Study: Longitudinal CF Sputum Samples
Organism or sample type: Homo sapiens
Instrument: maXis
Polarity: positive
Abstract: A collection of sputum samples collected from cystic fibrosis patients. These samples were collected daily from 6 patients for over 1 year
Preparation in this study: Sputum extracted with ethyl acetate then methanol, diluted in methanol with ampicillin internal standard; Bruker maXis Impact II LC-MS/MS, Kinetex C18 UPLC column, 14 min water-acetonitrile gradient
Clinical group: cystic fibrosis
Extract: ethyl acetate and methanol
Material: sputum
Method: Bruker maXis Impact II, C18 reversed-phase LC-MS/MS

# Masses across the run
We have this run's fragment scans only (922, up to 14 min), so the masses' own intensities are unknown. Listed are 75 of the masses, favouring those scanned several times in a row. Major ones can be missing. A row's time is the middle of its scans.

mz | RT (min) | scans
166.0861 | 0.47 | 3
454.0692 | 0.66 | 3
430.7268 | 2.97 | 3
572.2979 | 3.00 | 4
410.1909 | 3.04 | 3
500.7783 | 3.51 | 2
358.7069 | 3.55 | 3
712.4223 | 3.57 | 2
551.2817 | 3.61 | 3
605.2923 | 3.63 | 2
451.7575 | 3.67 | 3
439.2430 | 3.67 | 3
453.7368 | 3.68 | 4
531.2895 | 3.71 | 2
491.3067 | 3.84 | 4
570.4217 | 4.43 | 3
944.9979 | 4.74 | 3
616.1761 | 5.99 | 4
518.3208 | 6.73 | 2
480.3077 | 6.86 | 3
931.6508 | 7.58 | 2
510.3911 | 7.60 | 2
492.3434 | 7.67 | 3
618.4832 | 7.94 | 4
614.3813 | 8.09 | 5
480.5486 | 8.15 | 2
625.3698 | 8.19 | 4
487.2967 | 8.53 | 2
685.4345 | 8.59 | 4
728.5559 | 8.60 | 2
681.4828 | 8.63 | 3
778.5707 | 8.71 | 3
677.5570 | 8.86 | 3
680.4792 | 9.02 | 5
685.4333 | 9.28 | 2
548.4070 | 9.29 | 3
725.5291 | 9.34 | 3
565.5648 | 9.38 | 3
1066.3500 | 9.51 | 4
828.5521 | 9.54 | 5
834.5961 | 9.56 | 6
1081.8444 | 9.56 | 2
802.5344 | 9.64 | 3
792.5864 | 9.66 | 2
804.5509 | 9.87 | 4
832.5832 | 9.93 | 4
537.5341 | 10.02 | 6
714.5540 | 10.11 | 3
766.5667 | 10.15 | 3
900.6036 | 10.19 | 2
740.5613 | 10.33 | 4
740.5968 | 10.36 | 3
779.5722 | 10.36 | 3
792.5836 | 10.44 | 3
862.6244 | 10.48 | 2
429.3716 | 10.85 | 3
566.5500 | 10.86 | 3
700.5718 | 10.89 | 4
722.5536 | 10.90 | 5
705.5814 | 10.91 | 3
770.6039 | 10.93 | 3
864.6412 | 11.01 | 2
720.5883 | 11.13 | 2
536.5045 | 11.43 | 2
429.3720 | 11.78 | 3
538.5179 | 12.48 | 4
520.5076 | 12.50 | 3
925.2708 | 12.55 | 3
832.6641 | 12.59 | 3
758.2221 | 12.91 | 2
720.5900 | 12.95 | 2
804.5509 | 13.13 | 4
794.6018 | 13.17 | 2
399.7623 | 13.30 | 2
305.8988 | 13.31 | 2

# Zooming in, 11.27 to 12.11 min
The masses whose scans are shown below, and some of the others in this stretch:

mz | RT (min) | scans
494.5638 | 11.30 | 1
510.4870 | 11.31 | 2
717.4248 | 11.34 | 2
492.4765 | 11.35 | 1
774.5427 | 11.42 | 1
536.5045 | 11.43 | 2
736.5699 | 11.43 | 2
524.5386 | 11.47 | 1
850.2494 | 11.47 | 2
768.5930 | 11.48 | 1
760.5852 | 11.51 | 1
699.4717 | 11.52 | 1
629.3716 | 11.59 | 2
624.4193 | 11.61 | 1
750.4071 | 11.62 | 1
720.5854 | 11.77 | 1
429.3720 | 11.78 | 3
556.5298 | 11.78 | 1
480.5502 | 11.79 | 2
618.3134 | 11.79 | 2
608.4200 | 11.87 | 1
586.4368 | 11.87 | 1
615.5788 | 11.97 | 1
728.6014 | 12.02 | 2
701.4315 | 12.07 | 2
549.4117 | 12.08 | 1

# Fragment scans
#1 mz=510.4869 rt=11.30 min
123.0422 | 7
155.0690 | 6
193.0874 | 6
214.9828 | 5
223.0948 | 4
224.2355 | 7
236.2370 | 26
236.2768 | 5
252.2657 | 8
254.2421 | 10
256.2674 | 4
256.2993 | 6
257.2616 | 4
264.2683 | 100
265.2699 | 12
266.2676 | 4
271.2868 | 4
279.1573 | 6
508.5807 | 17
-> Lipid: Cer 18:1;O2/14:0 (C32H63NO3, [M+H]+). Double-bond positions are not determined.
Assigned peaks:
- 264.2683 C18H34N+
- 256.2993 C17H38N+
- 252.2657 C17H34N+
- 236.2370 C16H30N+
- 224.2355 C15H30N+
- 155.0690 C8H11O3+

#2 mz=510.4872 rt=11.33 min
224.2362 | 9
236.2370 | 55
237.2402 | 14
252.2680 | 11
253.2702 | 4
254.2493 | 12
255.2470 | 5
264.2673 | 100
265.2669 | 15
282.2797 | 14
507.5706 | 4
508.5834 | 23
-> Fragments are those of a ceramide. Mass fits Cer 32:1;O2, C32H63NO3, as [M+H]+.
Assigned peaks:
- 282.2797 C18H36NO+
- 264.2673 C18H34N+
- 254.2493 C16H32NO+
- 252.2680 C17H34N+
- 236.2370 C16H30N+
- 224.2362 C15H30N+

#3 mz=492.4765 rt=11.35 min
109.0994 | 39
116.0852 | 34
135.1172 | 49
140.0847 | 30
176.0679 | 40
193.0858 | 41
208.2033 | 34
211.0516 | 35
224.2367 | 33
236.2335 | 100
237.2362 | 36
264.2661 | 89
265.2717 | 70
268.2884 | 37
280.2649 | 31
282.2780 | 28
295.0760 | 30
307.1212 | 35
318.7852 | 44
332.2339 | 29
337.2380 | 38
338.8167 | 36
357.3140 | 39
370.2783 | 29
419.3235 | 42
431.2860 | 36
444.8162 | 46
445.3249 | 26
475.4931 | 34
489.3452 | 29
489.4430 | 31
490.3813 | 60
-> ceramide; Cer 32:1;O2; C32H63NO3; [M+H-H2O]+.
Assigned peaks:
- 282.2780 C18H36NO+
- 280.2649 C18H34NO+
- 264.2661 C18H34N+
- 224.2367 C15H30N+
- 135.1172 C10H15+
- 109.0994 C8H13+

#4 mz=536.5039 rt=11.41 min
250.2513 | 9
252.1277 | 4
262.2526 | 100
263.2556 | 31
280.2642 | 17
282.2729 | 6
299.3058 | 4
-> A weak lead: Cer 34:2;O2, C34H65NO3, [M+H]+. (p = 0.52).
Assigned peaks:
- 280.2642 C18H34NO+
- 262.2526 C18H32N+
- 250.2513 C17H32N+

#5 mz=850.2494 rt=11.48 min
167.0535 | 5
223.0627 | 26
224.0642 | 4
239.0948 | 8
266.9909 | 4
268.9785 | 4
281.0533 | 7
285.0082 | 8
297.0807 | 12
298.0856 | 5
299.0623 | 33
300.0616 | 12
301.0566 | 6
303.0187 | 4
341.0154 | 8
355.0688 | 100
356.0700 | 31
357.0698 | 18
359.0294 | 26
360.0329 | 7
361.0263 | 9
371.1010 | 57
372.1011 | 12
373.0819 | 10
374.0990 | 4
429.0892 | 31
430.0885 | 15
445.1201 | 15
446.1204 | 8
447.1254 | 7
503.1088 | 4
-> Likely siloxane background ion. (p = 0.95)

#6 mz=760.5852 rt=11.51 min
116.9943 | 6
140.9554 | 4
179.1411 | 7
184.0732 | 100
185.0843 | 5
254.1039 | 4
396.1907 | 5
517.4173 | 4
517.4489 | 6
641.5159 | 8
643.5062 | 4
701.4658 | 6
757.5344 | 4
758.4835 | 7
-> phosphatidylcholine; PC 34:1; C42H82NO8P; [M+H]+.
Assigned peaks:
- 643.5062 C37H72O6P+ loss of C5H11NO2
- 396.1907 C20H31NO5P+
- 254.1039 C12H16NO5+
- 179.1411 C12H19O+

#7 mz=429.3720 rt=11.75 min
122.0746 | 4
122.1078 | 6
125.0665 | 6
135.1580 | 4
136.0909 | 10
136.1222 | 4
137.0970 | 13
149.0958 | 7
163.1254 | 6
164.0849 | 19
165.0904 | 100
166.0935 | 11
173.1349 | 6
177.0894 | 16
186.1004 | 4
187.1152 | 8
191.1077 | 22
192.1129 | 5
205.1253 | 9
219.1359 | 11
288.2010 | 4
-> The ion is C29H49O2+. (p = 0.98).
Assigned peaks:
- 219.1359 C14H19O2+
- 191.1077 C12H15O2+
- 177.0894 C11H13O2+
- 165.0904 C10H13O2+
- 149.0958 C10H13O+
- 137.0970 C9H13O+

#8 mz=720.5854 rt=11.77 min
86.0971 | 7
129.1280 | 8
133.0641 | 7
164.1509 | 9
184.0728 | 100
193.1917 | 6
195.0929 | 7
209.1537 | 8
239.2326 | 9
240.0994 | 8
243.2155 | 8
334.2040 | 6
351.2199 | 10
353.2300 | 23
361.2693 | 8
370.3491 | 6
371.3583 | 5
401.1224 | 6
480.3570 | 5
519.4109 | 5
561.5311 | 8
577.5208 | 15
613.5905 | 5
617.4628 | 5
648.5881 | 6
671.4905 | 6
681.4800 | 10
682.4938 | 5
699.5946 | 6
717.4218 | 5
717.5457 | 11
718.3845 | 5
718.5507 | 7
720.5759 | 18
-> Lipid: PC O-32:0 (C40H82NO7P, [M+H]+).
Assigned peaks:
- 577.5208 C37H69O4+
- 561.5311 C34H74O3P+ loss of C6H9NO4
- 370.3491 C26H44N+
- 209.1537 C13H21O2+
- 133.0641 C9H9O+
- 129.1280 C8H17O+
- 86.0971 C5H12N+

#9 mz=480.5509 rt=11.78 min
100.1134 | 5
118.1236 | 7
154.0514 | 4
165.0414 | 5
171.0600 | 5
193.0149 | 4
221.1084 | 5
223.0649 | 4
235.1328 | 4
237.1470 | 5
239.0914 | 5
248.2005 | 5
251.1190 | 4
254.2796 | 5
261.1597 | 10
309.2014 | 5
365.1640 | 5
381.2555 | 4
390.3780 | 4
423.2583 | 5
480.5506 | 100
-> Tentative composition C33H70N+. This scan alone may not settle the call.

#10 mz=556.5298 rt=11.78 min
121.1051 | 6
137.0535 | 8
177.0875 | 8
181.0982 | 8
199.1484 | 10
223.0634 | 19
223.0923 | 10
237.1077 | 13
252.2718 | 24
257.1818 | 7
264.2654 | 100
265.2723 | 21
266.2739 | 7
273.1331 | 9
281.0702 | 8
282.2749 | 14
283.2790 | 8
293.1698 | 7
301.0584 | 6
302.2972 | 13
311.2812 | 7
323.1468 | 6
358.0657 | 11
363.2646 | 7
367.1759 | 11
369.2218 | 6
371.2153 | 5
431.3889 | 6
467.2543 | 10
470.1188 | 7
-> Tentative composition C34H70NO4+. Much of the strong signal is not assigned to this ion.

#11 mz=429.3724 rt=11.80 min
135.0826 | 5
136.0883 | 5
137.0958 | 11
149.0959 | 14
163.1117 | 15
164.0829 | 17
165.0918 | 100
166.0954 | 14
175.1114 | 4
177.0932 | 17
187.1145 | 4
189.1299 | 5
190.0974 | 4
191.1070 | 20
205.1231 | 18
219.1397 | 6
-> C29H49O2+; most likely C29H48O2 as [M+H]+. No structure assigned. (p = 0.72). Likely class: Prenol lipids.
Assigned peaks:
- 205.1231 C13H17O2+
- 191.1070 C12H15O2+
- 175.1114 C12H15O+
- 165.0918 C10H13O2+
- 163.1117 C11H15O+
- 149.0959 C10H13O+
- 137.0958 C9H13O+

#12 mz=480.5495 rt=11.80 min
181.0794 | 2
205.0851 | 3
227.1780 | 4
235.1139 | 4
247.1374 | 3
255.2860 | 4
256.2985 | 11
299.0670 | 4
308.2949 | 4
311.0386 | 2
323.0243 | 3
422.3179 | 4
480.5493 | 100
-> Tentative composition C33H70N+.

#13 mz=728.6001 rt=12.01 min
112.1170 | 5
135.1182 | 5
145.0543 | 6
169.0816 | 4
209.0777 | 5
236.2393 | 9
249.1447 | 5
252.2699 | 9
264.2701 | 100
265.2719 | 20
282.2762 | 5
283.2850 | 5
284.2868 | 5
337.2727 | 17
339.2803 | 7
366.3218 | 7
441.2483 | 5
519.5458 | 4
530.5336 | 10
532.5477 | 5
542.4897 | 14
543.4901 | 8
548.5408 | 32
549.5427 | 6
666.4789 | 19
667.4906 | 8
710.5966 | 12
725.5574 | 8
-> HexCer 18:1;O2/18:0, C42H81NO8, [M+H]+; hexosylceramide by its class-specific fragments.
Assigned peaks:
- 710.5966 C42H80NO7+ loss of H2O
- 548.5408 C36H70NO2+ loss of C6H12O6
- 532.5477 C36H70NO+ loss of C6H12O7
- 519.5458 C36H71O+
- 337.2727 C21H37O3+
- 282.2762 C18H36NO+
- 264.2701 C18H34N+
- 252.2699 C17H34N+

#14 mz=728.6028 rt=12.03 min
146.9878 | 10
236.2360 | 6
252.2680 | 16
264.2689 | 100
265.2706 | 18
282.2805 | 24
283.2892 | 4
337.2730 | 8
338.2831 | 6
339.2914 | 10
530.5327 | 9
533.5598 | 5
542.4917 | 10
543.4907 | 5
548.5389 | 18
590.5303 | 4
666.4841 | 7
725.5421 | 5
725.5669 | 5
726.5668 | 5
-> [M+H]+ of HexCer 18:1;O2/18:0, C42H81NO8 (rule-based lipid annotation).
Assigned peaks:
- 590.5303 C34H72NO6+ loss of C8H10O2
- 548.5389 C36H70NO2+ loss of C6H12O6
- 533.5598 C37H73O+ loss of C5H9NO7
- 530.5327 C36H68NO+ loss of C6H14O7
- 338.2831 C24H36N+
- 337.2730 C21H37O3+
- 282.2805 C18H36NO+
- 264.2689 C18H34N+
- 252.2680 C17H34N+
- 236.2360 C16H30N+

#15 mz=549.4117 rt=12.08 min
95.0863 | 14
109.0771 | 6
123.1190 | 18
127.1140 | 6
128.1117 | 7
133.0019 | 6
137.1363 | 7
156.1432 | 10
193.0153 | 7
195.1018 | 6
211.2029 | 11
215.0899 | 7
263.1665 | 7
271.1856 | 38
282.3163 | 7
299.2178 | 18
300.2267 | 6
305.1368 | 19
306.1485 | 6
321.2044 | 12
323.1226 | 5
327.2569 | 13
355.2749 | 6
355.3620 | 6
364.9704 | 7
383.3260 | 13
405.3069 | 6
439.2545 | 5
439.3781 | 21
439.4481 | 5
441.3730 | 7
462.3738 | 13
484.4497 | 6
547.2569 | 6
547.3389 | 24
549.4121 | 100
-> Fragments with one fitting formula: 109.0771 C6H9N2+, 95.0863 C7H11+.

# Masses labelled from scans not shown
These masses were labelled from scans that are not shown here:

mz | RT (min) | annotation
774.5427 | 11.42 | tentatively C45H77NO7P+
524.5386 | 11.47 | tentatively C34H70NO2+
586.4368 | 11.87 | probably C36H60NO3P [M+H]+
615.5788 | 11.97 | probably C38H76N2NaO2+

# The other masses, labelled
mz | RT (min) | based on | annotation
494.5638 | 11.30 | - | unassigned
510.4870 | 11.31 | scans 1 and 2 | Cer 18:1;O2/14:0, C32H63NO3 [M+H]+
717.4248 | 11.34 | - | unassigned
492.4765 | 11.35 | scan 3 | Cer 32:1;O2, C32H63NO3 [M+H-H2O]+
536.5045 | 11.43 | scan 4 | tentatively Cer 34:2;O2, C34H65NO3 [M+H]+
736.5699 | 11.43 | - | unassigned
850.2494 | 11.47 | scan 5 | probably a siloxane background ion
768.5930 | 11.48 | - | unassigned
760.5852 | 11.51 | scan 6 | PC 34:1, C42H82NO8P [M+H]+
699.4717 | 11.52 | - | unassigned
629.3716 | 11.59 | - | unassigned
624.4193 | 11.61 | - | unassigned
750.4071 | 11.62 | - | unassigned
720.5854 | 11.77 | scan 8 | PC O-32:0, C40H82NO7P [M+H]+
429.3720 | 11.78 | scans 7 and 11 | probably C29H48O2 [M+H]+
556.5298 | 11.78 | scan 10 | tentatively C34H70NO4+ (the spectrum may be mixed)
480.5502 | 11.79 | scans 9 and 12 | tentatively C33H70N+
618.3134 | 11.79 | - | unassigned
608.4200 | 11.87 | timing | probably [M+Na]+ of the molecule that gives 586.4368 (C36H60NO3P)
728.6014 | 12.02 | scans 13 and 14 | HexCer 18:1;O2/18:0, C42H81NO8 [M+H]+
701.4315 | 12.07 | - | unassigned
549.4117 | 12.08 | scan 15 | unassigned

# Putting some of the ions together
- At 11.87 min, 2 masses probably come from one molecule, C36H60NO3P: 586.4368 [M+H]+ and 608.4200 [M+Na]+.